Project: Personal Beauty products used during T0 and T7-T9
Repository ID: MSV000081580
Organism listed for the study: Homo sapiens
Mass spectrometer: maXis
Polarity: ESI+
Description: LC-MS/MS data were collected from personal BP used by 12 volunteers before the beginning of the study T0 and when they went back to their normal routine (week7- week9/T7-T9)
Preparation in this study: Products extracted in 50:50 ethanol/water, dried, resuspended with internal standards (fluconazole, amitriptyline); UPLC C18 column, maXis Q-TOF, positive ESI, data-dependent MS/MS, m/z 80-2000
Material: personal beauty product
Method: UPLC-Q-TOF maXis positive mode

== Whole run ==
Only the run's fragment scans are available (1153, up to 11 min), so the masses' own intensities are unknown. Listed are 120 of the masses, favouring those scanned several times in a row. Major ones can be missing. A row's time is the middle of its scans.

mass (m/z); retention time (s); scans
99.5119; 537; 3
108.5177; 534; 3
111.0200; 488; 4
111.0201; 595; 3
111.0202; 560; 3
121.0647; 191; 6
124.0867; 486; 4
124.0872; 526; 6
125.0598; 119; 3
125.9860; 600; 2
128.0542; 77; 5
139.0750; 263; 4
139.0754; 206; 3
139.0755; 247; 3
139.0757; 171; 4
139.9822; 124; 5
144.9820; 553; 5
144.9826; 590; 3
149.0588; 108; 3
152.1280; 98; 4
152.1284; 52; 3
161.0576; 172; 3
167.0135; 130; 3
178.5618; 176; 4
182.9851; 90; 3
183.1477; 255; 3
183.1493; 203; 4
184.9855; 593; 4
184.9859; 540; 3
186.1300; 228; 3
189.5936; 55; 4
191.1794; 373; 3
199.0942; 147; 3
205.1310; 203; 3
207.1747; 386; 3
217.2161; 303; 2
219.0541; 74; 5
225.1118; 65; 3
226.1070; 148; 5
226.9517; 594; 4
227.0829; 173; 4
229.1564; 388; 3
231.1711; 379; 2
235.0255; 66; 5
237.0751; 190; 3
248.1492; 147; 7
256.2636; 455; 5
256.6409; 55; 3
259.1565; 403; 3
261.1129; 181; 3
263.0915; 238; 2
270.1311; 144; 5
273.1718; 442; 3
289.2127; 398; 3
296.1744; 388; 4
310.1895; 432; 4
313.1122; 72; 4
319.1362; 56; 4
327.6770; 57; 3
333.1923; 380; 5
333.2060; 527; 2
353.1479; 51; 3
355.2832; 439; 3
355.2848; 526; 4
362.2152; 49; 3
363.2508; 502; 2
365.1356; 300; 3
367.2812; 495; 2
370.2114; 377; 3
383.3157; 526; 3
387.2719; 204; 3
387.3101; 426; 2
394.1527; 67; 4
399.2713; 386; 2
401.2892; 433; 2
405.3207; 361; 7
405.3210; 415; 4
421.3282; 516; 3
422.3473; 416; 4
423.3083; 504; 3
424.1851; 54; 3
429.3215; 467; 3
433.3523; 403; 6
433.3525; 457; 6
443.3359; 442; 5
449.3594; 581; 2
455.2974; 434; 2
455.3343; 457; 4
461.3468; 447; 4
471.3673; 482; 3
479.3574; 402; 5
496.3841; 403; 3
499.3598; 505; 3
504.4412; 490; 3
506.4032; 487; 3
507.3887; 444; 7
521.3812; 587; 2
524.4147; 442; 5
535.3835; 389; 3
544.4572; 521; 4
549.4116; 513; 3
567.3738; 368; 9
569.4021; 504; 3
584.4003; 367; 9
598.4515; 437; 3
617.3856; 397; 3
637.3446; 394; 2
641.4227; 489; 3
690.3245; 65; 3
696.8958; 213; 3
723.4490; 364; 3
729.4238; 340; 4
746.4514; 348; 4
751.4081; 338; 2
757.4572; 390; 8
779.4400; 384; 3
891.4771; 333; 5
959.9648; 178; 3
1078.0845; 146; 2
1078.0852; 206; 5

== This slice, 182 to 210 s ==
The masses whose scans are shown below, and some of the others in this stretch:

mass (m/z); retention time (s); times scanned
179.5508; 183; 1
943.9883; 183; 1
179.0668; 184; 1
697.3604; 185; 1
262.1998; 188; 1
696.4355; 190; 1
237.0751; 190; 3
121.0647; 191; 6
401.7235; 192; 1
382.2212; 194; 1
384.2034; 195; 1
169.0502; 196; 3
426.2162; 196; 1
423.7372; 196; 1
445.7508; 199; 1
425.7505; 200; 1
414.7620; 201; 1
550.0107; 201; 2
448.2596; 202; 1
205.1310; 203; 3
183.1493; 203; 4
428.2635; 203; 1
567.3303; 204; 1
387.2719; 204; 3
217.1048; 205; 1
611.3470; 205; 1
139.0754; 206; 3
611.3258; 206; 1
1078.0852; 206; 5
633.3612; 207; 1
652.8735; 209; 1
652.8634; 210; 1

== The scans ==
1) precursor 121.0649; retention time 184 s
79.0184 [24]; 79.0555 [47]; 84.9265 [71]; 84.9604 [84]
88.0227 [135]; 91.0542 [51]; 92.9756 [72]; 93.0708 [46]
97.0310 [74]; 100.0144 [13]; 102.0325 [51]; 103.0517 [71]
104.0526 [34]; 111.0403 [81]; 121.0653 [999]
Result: Best ion formula, uncertain: C8H9O+.

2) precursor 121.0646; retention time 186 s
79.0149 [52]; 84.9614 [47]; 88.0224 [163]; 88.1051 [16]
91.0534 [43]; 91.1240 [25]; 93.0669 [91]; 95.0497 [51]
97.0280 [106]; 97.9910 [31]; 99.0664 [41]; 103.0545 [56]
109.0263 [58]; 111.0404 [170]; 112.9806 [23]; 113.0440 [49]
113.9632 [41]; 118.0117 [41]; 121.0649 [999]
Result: Best ion formula, uncertain: C8H9O+.

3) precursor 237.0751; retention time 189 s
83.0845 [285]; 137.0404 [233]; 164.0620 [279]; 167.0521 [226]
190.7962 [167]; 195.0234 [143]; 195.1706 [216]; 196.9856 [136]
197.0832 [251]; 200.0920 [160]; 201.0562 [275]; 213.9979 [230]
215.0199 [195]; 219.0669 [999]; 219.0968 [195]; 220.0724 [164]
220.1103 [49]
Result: Best ion formula, uncertain: C12H13O5+. This scan alone may not settle the call. Some main peaks are unassigned, so the spectrum may be mixed.

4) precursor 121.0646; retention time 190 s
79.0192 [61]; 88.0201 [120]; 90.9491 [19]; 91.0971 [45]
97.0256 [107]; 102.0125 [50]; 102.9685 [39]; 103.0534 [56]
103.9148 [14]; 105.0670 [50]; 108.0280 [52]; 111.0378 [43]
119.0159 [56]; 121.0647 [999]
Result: Best ion formula, uncertain: C8H9O+.

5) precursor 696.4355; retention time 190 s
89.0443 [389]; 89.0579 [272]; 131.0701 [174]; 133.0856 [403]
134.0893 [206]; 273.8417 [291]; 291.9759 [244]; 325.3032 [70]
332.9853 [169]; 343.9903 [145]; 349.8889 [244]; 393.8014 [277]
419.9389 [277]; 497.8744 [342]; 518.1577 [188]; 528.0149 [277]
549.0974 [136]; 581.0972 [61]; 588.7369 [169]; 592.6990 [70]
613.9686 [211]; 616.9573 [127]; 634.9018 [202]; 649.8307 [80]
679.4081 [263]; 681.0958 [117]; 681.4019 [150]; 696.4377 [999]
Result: Best ion formula, uncertain: C30H66NO16+. This scan alone may not settle the call. Some main peaks are unassigned, so the spectrum may be mixed.

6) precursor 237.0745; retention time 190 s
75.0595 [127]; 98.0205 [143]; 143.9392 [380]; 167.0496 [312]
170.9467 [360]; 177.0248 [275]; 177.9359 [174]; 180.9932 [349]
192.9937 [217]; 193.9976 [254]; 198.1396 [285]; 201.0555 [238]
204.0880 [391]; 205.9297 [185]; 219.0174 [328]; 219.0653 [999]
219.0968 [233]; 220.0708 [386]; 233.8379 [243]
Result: Best ion formula, uncertain: C12H13O5+. This scan alone may not settle the call. Some main peaks are unassigned, so the spectrum may be mixed.

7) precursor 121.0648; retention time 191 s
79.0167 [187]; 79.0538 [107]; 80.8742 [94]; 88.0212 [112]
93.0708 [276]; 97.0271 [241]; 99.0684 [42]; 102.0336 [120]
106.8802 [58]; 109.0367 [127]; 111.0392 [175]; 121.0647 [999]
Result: Best ion formula, uncertain: C8H9O+.

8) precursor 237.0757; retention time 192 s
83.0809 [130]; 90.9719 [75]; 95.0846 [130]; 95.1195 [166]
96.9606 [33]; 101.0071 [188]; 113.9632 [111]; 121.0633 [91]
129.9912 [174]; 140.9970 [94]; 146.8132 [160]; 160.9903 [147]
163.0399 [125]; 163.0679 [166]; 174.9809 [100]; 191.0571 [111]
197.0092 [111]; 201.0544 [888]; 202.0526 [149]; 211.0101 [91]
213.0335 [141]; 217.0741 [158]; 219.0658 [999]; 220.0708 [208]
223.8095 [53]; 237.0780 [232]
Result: C12H13O5+; most likely C12H12O5 as [M+H]+. No structure assigned.

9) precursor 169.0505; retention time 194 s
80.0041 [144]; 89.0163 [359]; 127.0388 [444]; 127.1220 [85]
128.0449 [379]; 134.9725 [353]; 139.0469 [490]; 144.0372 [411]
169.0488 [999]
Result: Best ion formula, uncertain: C8H9O4+. This ion alone may not settle the call.

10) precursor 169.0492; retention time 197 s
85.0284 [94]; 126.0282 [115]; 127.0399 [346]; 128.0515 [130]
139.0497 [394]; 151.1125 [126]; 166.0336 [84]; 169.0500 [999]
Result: Best ion formula, uncertain: C8H9O4+.

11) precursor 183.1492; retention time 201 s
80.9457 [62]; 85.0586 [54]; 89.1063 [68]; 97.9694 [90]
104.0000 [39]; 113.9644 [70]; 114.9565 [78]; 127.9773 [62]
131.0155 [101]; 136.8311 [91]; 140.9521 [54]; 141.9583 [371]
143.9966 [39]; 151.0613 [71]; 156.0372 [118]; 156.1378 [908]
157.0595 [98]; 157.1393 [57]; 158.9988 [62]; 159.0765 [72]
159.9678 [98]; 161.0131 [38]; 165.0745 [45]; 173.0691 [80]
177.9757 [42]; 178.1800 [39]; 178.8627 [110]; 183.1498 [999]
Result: C10H19N2O+; most likely C10H18N2O as [M+H]+. No structure assigned. This scan alone may not settle the call.
Annotated peaks: 89.1063 = C4H13N2+ (loss of C6H6O); 156.1378 = C9H18NO+ (loss of HCN); 183.1498 = C10H19N2O+ (precursor)

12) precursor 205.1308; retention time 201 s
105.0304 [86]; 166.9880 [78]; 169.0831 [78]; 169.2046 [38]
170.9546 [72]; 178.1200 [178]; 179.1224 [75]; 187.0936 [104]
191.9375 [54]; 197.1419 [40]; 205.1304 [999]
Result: Appears at about the same time as scan 11, and together they fit one molecule, C10H18N2O, as [M+H]+ there and [M+Na]+ here. So this ion is probably C10H18N2NaO+.

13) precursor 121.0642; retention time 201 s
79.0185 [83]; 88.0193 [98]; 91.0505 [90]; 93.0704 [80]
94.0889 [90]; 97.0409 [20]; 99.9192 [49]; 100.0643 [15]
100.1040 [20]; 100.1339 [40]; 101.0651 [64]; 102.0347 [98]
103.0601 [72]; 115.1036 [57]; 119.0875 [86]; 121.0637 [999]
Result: Best ion formula, uncertain: C8H9O+. This scan alone may not settle the call.

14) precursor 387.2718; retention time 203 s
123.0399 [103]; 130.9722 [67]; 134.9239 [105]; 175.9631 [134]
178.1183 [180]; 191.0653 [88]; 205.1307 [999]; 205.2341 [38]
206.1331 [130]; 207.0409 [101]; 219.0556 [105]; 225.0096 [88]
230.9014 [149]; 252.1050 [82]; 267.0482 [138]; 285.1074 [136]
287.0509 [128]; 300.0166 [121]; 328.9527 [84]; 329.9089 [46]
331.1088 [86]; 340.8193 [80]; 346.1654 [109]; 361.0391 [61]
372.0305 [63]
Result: Elutes with scan 11, and together they fit one molecule, C10H18N2O, as [M+H]+ there and [2M+Na]+ here. So this ion is probably C20H36N4NaO2+.
Annotated peaks: 205.1307 = C10H18N2NaO+

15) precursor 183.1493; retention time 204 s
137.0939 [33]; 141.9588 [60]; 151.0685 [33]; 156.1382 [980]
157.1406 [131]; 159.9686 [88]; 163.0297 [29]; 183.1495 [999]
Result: C10H19N2O+; most likely C10H18N2O as [M+H]+. No structure assigned. This scan alone may not settle the call.
Annotated peaks: 156.1382 = C9H18NO+ (loss of HCN); 183.1495 = C10H19N2O+ (precursor)

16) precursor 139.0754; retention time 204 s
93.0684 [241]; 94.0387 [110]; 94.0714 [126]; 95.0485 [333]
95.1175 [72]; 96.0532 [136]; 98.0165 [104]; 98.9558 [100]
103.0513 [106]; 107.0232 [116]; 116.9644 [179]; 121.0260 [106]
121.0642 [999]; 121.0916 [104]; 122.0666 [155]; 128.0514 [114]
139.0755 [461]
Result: C8H11O2+; most likely C8H10O2 as [M+H]+. No structure assigned. This scan alone may not settle the call.
Annotated peaks: 93.0684 = C7H9+ (loss of CH2O2); 95.0485 = C6H7O+ (loss of C2H4O); 121.0642 = C8H9O+ (loss of H2O); 139.0755 = C8H11O2+ (precursor)

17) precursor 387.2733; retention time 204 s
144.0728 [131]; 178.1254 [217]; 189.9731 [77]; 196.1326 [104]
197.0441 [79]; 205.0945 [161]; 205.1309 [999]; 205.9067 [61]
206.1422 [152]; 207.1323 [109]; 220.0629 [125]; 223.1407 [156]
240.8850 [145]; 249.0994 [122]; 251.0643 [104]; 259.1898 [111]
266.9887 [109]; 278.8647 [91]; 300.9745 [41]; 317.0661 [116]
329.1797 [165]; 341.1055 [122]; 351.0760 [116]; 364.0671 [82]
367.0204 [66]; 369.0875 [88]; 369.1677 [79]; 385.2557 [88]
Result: Elutes with scan 11, and the two masses fit one molecule, C10H18N2O, as [M+H]+ there and [2M+Na]+ here. So this ion is probably C20H36N4NaO2+.
Annotated peaks: 196.1326 = C11H18NO2+; 205.0945 = C9H14N2NaO2+; 205.1309 = C10H18N2NaO+; 223.1407 = C10H20N2NaO2+

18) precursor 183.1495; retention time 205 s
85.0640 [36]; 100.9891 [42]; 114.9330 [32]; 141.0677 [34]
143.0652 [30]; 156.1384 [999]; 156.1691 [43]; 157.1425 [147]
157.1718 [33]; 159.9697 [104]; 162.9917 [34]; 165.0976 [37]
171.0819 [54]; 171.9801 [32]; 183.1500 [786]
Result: C10H19N2O+; most likely C10H18N2O as [M+H]+. No structure assigned. This scan alone may not settle the call.
Annotated peaks: 156.1384 = C9H18NO+ (loss of HCN); 183.1500 = C10H19N2O+ (precursor)

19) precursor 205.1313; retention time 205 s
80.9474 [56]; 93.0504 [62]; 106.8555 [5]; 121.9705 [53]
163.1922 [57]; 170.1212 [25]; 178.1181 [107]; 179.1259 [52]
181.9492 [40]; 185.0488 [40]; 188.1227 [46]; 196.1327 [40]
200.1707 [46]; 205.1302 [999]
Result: Elutes with scan 11, and the two masses fit one molecule, C10H18N2O, as [M+H]+ there and [M+Na]+ here. The ion is then C10H18N2NaO+.

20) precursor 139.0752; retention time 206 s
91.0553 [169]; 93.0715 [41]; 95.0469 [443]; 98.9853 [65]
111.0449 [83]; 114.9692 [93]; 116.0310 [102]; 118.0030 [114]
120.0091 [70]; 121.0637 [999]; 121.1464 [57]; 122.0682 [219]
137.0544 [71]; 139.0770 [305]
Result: C8H11O2+; most likely C8H10O2 as [M+H]+. No structure assigned. This scan alone may not settle the call.
Annotated peaks: 91.0553 = C7H7+ (loss of CH4O2); 111.0449 = C6H7O2+ (loss of C2H4); 121.0637 = C8H9O+ (loss of H2O)

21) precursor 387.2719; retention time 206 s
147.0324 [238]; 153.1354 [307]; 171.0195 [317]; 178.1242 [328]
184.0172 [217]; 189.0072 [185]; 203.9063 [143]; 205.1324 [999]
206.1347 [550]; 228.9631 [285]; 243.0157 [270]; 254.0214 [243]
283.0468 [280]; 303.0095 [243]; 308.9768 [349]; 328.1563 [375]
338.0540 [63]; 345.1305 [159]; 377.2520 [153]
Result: Comes out with scan 11, and together they fit one molecule, C10H18N2O, as [M+H]+ there and [2M+Na]+ here. So this ion is probably C20H36N4NaO2+.

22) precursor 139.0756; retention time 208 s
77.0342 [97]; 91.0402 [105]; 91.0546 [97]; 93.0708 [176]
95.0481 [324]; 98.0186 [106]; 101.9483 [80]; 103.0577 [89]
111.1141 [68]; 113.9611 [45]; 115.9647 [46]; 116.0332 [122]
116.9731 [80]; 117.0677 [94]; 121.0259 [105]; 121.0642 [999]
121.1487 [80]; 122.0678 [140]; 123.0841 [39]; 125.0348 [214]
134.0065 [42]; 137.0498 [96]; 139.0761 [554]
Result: C8H11O2+; most likely C8H10O2 as [M+H]+. No structure assigned. This scan alone may not settle the call.
Annotated peaks: 91.0546 = C7H7+ (loss of CH4O2); 93.0708 = C7H9+ (loss of CH2O2); 95.0481 = C6H7O+ (loss of C2H4O); 121.0642 = C8H9O+ (loss of H2O); 139.0761 = C8H11O2+ (precursor)

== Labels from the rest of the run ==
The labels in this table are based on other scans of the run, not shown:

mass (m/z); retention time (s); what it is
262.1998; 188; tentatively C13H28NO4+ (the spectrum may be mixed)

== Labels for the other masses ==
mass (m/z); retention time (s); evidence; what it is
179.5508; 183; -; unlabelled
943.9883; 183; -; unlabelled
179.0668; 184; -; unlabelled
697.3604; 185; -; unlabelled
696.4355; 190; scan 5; tentatively C30H66NO16+ (the spectrum may be mixed)
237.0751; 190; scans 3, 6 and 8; probably C12H12O5 [M+H]+
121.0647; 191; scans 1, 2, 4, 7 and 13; tentatively C8H9O+
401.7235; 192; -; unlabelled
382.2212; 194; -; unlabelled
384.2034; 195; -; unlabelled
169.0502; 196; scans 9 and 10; tentatively C8H9O4+
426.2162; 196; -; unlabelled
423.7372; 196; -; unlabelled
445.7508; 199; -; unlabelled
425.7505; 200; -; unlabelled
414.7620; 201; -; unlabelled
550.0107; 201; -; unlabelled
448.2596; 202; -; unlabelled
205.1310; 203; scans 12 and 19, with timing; probably [M+Na]+ of the molecule that gives 183.1493 (C10H18N2O)
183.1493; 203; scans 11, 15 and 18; probably C10H18N2O [M+H]+
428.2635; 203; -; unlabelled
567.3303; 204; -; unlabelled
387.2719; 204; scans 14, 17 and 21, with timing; probably [2M+Na]+ of the molecule that gives 183.1493 (C10H18N2O)
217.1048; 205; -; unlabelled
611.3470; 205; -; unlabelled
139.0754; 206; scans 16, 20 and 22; probably C8H10O2 [M+H]+
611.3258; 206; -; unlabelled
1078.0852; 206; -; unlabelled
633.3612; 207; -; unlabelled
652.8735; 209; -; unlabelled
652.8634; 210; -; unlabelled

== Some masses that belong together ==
- At 203 s, 3 masses probably come from one molecule, C10H18N2O: 183.1493 [M+H]+, 205.1310 [M+Na]+ and 387.2719 [2M+Na]+.